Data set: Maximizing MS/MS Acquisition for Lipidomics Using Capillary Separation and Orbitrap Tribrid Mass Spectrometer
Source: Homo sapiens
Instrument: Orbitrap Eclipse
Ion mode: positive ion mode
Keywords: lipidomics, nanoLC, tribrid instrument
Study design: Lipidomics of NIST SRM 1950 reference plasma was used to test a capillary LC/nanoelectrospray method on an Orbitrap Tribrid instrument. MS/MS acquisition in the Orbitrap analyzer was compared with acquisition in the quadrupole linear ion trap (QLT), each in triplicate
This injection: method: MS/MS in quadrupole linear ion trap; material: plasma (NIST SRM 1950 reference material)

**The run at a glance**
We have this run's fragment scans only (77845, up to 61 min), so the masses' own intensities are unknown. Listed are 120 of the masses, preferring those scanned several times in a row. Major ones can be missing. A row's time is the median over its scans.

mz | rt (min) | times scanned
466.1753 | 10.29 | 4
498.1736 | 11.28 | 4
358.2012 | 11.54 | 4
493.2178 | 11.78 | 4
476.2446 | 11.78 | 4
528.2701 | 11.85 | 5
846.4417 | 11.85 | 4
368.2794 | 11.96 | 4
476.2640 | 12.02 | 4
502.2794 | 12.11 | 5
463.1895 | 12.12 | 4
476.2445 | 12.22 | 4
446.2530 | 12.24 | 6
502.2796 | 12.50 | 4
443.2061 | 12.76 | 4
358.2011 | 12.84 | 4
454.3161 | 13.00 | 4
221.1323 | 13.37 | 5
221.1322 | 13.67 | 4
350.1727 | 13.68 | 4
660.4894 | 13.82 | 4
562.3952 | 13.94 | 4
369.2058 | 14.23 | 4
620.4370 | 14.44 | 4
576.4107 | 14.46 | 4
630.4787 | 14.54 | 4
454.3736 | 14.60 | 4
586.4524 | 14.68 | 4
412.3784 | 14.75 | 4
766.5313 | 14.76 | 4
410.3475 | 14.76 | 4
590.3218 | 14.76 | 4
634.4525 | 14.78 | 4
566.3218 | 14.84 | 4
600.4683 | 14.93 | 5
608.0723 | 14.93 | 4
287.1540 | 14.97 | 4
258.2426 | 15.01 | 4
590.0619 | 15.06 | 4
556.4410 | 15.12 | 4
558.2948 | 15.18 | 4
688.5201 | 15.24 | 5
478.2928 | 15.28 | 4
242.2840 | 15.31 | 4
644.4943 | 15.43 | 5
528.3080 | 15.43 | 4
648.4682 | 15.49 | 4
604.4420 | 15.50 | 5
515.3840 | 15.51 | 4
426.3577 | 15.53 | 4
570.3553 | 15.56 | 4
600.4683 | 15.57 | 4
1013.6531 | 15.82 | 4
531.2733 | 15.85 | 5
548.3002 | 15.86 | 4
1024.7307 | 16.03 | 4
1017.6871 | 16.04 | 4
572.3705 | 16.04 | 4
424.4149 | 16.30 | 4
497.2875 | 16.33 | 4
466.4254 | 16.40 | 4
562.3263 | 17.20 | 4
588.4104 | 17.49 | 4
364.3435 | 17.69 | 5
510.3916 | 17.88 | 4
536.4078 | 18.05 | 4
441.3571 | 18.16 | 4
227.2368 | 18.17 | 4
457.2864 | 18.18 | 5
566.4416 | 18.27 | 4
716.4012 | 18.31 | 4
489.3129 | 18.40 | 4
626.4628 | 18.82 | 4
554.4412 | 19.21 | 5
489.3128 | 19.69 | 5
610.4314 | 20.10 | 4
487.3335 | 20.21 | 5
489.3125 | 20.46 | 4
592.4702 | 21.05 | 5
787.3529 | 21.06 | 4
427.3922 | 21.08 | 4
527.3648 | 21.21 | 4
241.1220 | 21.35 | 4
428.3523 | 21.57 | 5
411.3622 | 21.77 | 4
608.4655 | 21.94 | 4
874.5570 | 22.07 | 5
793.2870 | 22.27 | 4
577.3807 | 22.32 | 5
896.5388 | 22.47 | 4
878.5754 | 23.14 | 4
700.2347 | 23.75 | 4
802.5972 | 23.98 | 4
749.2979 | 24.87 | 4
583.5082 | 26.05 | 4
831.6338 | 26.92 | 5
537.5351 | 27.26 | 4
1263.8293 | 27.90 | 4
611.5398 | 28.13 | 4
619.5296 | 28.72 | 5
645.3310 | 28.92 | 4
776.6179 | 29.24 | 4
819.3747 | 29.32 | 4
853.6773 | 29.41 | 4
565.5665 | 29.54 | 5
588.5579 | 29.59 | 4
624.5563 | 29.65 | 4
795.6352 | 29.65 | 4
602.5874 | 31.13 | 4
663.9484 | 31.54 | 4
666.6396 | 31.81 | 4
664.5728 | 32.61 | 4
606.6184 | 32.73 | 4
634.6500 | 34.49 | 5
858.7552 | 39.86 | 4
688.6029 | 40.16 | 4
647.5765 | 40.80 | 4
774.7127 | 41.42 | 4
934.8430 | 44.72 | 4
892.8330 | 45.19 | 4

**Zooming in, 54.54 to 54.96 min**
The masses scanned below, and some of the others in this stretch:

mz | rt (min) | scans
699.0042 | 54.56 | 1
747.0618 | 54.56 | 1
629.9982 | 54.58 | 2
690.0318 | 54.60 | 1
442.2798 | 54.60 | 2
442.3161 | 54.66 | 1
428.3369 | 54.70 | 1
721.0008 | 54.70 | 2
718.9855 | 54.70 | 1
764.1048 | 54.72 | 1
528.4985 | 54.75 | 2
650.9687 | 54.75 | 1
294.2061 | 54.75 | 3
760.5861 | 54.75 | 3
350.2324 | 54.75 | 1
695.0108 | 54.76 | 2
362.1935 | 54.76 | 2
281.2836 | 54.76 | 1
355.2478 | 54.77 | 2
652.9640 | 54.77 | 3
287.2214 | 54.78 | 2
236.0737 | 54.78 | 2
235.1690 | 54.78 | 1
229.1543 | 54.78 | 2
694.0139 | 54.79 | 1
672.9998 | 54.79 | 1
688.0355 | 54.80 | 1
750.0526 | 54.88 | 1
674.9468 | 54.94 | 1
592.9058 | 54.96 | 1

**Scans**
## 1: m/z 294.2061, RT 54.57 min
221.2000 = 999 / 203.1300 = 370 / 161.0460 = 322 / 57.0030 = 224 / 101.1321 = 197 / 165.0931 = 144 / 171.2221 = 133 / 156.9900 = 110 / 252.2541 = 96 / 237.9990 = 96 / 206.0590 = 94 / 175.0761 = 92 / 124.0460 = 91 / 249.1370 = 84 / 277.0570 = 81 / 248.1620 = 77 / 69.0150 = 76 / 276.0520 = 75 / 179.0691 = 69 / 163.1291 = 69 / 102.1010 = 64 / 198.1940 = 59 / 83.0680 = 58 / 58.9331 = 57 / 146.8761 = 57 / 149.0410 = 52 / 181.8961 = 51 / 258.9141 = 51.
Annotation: Best ion formula, uncertain: C17H28NO3+.

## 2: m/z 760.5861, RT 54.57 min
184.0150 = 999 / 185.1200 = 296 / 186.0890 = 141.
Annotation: Likely the lipid PC 34:1 (C42H82NO8P, [M+H]+).
Fragment ions: 184.0150 = C7H7NO3P+; 185.1200 = C13H15N+•; 186.0890 = C5H17NO4P+

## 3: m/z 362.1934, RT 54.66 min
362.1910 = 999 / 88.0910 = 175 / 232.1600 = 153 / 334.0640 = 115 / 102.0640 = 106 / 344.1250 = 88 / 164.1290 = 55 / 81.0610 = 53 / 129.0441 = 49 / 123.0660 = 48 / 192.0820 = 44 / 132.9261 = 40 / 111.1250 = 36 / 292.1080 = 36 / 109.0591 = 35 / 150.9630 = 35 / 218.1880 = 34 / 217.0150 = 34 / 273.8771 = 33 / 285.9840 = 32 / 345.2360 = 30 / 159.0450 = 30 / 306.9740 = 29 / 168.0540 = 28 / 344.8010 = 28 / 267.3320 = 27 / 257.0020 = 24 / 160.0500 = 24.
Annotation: No confident match or formula.

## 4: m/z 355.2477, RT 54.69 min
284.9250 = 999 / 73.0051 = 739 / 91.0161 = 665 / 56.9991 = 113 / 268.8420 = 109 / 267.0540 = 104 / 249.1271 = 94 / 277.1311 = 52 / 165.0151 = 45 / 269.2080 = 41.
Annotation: Best ion formula, uncertain: C20H35O5+. This ion alone may not settle the call. Much of the strong signal is not assigned to this ion.

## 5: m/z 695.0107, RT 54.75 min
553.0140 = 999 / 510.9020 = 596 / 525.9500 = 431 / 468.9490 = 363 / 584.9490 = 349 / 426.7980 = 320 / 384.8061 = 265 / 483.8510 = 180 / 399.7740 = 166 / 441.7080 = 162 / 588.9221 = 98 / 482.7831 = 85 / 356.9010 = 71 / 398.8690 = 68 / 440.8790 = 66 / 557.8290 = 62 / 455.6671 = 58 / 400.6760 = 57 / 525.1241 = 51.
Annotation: Reads as inorganic or metal-containing ion.

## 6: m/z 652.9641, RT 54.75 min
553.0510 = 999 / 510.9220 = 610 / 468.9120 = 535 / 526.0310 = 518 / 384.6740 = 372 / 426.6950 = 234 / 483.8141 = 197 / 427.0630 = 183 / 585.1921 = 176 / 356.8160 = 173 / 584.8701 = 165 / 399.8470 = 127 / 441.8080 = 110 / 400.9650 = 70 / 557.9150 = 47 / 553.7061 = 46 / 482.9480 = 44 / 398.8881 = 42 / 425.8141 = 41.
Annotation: Reads as inorganic or metal-containing ion.

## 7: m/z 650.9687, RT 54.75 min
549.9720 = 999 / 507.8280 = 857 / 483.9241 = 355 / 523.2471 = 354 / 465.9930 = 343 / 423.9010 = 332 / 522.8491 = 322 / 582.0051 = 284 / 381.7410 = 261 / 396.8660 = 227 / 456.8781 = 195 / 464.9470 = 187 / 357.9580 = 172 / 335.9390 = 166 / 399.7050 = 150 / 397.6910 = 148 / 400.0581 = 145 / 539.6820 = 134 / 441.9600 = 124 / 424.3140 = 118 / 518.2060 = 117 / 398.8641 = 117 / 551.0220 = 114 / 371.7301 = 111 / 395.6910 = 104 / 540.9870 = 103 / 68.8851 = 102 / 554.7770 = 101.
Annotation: Reads as inorganic or metal-containing ion.

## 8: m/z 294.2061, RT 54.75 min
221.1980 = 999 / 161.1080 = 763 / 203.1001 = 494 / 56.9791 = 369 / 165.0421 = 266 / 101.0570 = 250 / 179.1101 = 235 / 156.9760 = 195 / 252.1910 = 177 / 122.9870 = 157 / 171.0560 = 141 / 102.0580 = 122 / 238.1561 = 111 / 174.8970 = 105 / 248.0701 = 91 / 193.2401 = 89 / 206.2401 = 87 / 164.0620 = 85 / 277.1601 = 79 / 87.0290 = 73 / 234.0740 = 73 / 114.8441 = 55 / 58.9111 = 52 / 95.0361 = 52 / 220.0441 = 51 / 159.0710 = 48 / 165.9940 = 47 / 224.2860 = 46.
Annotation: Best ion formula, uncertain: C17H28NO3+. Much of the strong signal is not assigned to this ion.

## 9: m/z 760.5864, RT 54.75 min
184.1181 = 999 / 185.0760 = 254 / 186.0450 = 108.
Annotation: Best ion formula, uncertain: C42H83NO8P+. This scan alone may not settle the call. Much of the strong signal is not assigned to this ion.

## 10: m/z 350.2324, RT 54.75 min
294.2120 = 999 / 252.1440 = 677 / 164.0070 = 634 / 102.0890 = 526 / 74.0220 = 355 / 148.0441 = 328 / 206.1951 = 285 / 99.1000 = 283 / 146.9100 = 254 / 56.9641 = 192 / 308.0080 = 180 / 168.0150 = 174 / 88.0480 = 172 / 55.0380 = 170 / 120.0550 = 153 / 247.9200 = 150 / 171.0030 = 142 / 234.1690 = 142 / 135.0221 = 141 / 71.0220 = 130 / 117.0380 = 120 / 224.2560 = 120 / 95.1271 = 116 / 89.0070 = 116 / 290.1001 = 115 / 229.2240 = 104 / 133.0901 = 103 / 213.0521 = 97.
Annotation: Best ion formula, uncertain: C20H32NO4+. Much of the strong signal is not assigned to this ion.

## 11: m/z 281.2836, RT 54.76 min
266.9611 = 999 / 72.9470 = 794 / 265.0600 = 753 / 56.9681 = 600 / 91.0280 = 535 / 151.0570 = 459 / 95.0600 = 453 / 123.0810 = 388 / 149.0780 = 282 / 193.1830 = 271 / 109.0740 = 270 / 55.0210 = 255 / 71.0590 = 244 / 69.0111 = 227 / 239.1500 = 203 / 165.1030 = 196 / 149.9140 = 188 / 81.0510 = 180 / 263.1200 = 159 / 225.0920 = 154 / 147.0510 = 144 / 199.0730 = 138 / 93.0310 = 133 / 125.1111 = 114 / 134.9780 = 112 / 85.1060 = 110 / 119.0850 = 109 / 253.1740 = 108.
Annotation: No annotation.

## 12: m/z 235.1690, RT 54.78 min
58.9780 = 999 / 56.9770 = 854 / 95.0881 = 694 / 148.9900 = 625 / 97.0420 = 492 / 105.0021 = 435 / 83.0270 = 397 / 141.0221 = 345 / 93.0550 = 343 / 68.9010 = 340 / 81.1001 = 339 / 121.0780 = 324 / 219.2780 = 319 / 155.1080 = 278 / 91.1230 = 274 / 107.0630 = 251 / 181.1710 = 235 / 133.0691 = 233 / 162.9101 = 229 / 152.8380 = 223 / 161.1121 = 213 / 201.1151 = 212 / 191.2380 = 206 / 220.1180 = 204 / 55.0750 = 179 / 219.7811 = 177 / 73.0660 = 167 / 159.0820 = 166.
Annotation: Best ion formula, uncertain: C15H23O2+. Much of the strong signal is not assigned to this ion.

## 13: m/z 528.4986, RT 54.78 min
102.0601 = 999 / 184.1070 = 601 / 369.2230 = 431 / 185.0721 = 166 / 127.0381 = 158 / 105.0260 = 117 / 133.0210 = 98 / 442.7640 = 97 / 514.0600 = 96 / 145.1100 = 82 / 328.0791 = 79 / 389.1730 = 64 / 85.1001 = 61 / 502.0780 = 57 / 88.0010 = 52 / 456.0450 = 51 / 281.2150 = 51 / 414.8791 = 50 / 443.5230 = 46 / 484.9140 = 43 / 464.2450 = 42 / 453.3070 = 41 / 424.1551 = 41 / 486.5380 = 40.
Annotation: Best ion formula, uncertain: C32H66NO4+. Much of the strong signal is not assigned to this ion.

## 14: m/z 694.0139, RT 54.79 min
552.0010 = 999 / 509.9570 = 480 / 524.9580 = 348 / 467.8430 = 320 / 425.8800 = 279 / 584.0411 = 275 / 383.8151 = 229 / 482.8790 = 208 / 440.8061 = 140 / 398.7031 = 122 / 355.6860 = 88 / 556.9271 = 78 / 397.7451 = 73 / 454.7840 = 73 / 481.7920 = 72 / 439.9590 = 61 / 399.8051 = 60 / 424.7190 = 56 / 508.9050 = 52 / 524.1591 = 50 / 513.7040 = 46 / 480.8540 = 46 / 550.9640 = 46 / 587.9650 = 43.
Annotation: Reads as inorganic or metal-containing ion.

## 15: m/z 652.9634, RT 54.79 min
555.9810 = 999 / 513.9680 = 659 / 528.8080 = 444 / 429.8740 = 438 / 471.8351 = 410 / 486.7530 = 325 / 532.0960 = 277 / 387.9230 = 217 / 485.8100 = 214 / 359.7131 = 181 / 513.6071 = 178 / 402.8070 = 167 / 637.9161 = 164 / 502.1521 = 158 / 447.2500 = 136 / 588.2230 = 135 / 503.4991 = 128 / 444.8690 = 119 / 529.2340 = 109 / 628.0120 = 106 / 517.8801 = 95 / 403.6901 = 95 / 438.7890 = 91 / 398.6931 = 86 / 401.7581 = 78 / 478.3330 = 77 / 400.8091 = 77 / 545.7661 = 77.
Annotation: Reads as inorganic or metal-containing ion.

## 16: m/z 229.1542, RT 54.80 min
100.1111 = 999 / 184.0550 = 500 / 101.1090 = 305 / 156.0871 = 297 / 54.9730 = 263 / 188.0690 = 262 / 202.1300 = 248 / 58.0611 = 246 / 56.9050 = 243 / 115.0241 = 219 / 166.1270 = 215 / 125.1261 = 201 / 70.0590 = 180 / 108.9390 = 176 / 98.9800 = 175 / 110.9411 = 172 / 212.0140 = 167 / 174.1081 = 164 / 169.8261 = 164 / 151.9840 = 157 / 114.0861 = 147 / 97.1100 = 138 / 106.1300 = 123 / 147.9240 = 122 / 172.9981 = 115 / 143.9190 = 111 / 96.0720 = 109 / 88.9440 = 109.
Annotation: Best ion formula, uncertain: C11H21N2O3+. This scan alone may not settle the call. Much of the strong signal is not assigned to this ion.

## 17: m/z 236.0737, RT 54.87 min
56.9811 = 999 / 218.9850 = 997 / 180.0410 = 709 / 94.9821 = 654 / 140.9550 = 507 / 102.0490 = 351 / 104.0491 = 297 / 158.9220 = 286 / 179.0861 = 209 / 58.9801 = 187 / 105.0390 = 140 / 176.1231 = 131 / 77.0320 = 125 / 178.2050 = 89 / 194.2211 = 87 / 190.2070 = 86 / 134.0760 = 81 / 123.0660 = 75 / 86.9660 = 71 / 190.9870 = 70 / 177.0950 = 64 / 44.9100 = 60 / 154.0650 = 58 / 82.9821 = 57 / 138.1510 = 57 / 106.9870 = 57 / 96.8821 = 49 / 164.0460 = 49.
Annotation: No annotation.

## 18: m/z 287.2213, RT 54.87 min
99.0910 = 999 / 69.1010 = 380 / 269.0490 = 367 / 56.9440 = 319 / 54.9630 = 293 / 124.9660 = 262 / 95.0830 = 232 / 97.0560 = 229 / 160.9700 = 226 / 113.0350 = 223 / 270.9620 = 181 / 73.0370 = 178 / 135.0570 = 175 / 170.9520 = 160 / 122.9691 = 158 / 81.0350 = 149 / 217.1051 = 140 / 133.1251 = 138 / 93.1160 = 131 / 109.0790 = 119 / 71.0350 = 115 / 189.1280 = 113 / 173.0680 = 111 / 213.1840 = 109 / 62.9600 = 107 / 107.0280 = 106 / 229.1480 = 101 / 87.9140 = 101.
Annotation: Best ion formula, uncertain: C16H31O4+. This scan alone may not settle the call. Much of the strong signal is not assigned to this ion.

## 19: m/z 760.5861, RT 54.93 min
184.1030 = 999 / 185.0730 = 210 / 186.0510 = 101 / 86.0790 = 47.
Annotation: Composition C42H83NO8P+; not identified further. This scan alone may not settle the call. Much of the strong signal is not assigned to this ion.

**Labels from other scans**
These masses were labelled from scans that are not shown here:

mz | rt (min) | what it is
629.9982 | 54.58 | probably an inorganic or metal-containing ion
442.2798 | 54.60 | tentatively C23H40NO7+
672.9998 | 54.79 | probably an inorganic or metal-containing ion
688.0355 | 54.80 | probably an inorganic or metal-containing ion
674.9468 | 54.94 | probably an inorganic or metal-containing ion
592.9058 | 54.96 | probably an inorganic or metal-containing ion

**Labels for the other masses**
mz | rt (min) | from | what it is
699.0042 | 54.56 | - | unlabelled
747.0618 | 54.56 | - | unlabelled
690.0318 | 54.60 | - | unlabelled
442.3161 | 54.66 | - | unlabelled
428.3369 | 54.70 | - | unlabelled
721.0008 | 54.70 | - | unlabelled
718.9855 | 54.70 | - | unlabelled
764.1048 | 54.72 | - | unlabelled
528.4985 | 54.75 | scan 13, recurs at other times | tentatively C32H66NO4+ (the spectrum may be mixed) (perhaps background, or a peak's tail)
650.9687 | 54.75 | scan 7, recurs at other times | probably an inorganic or metal-containing ion (perhaps background, or a peak's tail)
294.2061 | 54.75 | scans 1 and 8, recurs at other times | tentatively C17H28NO3+ (perhaps background, or a peak's tail)
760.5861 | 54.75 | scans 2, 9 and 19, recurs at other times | likely PC 34:1, C42H82NO8P [M+H]+ (perhaps background, or a peak's tail)
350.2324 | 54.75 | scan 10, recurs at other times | tentatively C20H32NO4+ (the spectrum may be mixed) (perhaps background, or a peak's tail)
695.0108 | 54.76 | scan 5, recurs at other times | probably an inorganic or metal-containing ion (perhaps background, or a peak's tail)
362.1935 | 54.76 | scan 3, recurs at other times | unlabelled (perhaps background, or a peak's tail)
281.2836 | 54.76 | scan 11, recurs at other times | unlabelled (perhaps background, or a peak's tail)
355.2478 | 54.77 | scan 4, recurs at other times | tentatively C20H35O5+ (the spectrum may be mixed) (perhaps background, or a peak's tail)
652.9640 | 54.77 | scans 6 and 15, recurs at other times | probably an inorganic or metal-containing ion (perhaps background, or a peak's tail)
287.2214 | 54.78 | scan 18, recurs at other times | tentatively C16H31O4+ (the spectrum may be mixed) (perhaps background, or a peak's tail)
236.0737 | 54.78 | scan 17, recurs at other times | unlabelled (perhaps background, or a peak's tail)
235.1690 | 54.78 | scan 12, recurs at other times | tentatively C15H23O2+ (the spectrum may be mixed) (perhaps background, or a peak's tail)
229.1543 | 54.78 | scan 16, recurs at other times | tentatively C11H21N2O3+ (the spectrum may be mixed) (perhaps background, or a peak's tail)
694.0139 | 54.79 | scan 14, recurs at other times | probably an inorganic or metal-containing ion (perhaps background, or a peak's tail)
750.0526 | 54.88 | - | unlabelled